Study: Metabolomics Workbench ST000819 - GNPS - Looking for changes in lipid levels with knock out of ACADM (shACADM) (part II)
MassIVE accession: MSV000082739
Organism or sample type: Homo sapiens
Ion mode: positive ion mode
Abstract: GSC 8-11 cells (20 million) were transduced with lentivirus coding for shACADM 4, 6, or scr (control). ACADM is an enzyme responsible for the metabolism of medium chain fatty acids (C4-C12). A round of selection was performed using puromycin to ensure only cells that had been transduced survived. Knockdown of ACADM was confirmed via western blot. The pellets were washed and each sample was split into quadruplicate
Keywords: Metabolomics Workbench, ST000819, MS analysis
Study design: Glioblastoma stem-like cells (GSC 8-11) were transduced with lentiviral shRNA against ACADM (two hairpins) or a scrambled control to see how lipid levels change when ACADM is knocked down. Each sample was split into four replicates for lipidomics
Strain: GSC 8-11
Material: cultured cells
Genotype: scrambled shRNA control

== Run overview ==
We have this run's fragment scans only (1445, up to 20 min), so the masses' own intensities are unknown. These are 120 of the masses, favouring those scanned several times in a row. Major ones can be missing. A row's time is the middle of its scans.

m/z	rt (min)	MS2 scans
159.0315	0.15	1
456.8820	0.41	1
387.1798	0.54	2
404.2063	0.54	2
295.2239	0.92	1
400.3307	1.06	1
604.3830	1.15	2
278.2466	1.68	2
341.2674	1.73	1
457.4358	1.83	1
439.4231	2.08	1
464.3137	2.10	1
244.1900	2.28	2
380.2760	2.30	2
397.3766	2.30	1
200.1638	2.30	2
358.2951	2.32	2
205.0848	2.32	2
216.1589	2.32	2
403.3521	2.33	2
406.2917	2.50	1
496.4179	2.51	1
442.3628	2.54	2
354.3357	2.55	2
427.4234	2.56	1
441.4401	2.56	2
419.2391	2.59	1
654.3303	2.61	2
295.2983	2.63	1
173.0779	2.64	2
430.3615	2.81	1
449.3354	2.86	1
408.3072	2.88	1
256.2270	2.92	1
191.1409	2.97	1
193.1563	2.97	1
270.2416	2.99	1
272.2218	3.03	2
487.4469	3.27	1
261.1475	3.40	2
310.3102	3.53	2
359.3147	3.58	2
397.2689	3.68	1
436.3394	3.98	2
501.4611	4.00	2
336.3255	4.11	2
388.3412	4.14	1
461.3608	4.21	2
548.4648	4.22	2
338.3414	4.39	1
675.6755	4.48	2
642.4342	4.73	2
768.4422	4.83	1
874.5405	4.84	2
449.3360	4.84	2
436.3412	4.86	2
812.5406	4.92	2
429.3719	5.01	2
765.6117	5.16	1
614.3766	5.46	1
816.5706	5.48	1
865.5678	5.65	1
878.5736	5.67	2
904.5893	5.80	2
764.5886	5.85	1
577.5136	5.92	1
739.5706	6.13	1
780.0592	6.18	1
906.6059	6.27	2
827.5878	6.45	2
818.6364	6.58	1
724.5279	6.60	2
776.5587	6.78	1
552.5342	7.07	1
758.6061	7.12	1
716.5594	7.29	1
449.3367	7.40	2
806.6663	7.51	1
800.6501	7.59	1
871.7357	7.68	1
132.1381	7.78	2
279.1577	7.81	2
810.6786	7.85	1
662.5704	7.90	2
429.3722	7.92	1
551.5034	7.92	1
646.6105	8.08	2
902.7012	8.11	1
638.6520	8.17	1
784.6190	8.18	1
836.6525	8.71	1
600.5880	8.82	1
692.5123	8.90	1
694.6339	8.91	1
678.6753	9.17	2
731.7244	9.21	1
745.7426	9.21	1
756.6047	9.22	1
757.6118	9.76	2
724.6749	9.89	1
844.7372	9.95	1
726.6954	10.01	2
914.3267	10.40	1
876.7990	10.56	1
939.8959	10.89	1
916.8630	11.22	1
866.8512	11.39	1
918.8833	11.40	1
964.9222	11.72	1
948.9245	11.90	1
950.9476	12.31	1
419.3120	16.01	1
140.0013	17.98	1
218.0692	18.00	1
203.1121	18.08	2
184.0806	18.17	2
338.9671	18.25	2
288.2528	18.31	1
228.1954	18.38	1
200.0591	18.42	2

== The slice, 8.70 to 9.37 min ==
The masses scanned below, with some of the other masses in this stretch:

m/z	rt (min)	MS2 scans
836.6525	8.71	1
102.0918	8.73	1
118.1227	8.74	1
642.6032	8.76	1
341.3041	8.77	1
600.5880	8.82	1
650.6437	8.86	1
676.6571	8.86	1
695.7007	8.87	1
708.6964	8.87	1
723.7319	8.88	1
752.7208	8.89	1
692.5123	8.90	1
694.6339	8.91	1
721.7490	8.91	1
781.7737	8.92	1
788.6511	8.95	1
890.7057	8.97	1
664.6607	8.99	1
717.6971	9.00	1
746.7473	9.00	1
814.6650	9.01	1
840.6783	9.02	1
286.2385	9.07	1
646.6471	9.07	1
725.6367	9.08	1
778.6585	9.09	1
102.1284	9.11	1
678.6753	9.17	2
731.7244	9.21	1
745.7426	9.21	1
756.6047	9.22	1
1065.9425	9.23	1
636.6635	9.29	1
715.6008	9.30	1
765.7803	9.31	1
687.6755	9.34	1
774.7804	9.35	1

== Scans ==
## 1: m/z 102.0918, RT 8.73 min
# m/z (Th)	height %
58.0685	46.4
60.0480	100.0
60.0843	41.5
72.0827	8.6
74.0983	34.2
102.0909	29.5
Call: Ion formula probably C5H12NO+.

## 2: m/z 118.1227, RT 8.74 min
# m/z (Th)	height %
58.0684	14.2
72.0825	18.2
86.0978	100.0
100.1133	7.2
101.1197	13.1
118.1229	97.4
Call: Ion formula probably C6H16NO+. The call may need more than this one scan.

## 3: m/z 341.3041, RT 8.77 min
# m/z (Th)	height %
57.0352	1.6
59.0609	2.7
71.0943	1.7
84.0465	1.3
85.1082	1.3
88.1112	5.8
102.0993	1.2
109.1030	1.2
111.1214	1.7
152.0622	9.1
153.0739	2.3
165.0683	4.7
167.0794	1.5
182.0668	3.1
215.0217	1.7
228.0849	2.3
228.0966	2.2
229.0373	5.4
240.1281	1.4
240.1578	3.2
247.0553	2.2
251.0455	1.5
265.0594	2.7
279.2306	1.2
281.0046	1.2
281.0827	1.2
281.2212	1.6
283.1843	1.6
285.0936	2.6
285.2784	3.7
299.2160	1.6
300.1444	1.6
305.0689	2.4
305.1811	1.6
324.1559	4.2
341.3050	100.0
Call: Small ions: 88.1112 C5H14N+, 59.0609 C2H7N2+. No confident formula. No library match.

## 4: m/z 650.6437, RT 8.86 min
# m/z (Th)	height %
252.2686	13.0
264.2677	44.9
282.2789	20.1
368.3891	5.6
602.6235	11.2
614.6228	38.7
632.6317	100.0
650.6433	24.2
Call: Cer 18:1;O2/24:0, C42H83NO3, [M+H]+; ceramide by its class-specific fragments.
Peak assignments: 650.6433 C42H84NO3+ (precursor); 632.6317 C42H82NO2+; 614.6228 C42H80NO+; 602.6235 C41H80NO+; 368.3891 C24H50NO+; 282.2789 C18H36NO+; 264.2677 C18H34N+; 252.2686 C17H34N+

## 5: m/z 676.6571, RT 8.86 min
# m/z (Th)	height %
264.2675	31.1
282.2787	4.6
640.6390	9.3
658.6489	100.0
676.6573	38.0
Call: Cer 18:1;O2/26:1, C44H85NO3, [M+H]+; ceramide by its class-specific fragments. Double-bond positions are not determined.
Peak assignments: 676.6573 C44H86NO3+ (precursor); 658.6489 C44H84NO2+; 640.6390 C44H82NO+; 282.2787 C18H36NO+; 264.2675 C18H34N+

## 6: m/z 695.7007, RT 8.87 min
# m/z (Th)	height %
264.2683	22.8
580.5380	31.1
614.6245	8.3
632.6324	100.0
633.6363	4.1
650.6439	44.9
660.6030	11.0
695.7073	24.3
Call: Ion formula probably C44H91N2O3+.
Peak assignments: 695.7073 C44H91N2O3+ (precursor); 650.6439 C42H84NO3+; 632.6324 C42H82NO2+; 614.6245 C42H80NO+; 264.2683 C18H34N+

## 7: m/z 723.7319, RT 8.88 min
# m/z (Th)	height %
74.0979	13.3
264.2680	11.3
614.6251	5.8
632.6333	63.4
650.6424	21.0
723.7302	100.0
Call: Tentative formulas, best first: C46H95N2O3+, score 0.13. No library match.

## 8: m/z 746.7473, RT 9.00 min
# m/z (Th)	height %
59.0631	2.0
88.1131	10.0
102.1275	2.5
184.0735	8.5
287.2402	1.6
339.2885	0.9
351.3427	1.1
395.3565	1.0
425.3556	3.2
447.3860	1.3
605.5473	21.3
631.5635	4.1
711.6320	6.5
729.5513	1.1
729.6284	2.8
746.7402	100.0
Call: Small ions: 102.1275 C6H16N+, 88.1131 C5H14N+. No confident formula. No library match.

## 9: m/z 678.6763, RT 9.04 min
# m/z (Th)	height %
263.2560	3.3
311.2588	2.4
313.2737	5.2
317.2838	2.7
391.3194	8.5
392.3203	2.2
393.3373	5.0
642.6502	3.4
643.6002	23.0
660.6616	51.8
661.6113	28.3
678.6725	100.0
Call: C44H88NO3+; most likely C44H87NO3 as [M+H]+. No structure assigned.

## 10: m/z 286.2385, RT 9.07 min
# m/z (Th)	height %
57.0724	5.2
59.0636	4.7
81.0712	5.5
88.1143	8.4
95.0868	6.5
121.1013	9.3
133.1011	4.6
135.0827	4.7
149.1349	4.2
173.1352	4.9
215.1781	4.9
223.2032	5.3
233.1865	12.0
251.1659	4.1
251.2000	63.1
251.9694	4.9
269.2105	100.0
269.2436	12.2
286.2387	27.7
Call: Tentative formulas, best first: C16H32NO3+, score 0.69. If right, neutral C16H31NO3, [M+H]+. Assuming C16H32NO3+: assigned product ions: 269.2105 C16H29O3+, 251.2000 C16H27O2+, 215.1781 C16H23+, 133.1011 C10H13+, 121.1013 C9H13+. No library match.

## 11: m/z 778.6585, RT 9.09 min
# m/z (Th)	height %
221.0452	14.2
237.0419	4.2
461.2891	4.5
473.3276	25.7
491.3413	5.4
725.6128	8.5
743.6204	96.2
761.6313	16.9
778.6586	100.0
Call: Losses from the precursor: NH3 to 761.6313, H2O + NH3 to 743.6204. No confident formula. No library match.

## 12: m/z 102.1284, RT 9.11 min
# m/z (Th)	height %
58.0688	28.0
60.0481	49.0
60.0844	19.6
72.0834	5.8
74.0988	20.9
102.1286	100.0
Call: Ion formula probably C6H16N+. Some main peaks are unassigned, so the spectrum may be mixed.

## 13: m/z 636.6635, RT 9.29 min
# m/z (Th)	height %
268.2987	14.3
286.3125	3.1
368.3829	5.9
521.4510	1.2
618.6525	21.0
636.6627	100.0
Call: Tentatively N-[(2S,3R)-3-hydroxyoctadecan-2-yl]tetracosanamide, CCCCCCCCCCCCCCCCCCCCCCCC(=O)NC(C)C(O)CCCCCCCCCCCCCCC or a related isomer (C42H85NO2, [M+H]+).
Peak assignments: 636.6627 C42H86NO2+ (precursor); 618.6525 C42H84NO+; 268.2987 C18H38N+

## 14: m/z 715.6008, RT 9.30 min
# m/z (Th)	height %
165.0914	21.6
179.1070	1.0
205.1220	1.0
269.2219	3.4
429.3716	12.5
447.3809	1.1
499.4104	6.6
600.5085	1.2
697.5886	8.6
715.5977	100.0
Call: Ion formula probably C49H79O3+. Another ion of the same compound would help confirm this.
Peak assignments: 715.5977 C49H79O3+ (precursor); 697.5886 C49H77O2+; 499.4104 C33H55O3+; 447.3809 C29H51O3+; 429.3716 C29H49O2+; 205.1220 C13H17O2+; 179.1070 C11H15O2+; 165.0914 C10H13O2+

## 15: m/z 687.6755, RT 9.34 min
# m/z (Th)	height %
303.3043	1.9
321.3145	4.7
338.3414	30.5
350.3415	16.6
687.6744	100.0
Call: Ion formula probably C45H87N2O2+.
Peak assignments: 687.6744 C45H87N2O2+ (precursor); 350.3415 C23H44NO+; 338.3414 C22H44NO+; 321.3145 C22H41O+; 303.3043 C22H39+

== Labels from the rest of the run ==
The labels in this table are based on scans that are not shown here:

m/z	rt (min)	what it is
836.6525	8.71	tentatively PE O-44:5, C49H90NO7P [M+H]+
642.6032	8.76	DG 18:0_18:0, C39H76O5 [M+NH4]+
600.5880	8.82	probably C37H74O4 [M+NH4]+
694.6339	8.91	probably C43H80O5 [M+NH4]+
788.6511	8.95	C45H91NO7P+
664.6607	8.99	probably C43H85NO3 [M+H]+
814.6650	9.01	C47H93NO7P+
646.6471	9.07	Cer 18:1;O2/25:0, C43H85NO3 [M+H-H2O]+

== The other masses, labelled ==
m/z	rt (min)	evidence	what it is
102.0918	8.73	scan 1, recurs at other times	tentatively C5H12NO+ (perhaps background, or a peak's tail)
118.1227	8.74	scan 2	tentatively C6H16NO+
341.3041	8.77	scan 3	unknown
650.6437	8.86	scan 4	Cer 18:1;O2/24:0, C42H83NO3 [M+H]+
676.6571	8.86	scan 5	Cer 18:1;O2/26:1, C44H85NO3 [M+H]+
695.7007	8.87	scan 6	tentatively C44H91N2O3+
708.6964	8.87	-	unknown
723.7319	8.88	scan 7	unknown
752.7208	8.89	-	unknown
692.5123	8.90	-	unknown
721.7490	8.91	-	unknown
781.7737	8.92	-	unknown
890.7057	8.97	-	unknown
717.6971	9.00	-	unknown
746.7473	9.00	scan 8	unknown
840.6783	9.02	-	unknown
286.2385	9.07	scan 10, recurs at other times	unknown (perhaps background, or a peak's tail)
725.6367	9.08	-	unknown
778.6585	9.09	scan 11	unknown
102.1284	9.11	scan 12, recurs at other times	tentatively C6H16N+ (the spectrum may be mixed) (perhaps background, or a peak's tail)
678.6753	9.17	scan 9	probably C44H87NO3 [M+H]+
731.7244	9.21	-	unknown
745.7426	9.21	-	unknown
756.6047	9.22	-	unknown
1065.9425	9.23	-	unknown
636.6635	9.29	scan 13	tentatively N-[(2S,3R)-3-hydroxyoctadecan-2-yl]tetracosanamide or an isomer, C42H85NO2 [M+H]+
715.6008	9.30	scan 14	tentatively C49H79O3+
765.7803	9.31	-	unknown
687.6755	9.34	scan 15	tentatively C45H87N2O2+
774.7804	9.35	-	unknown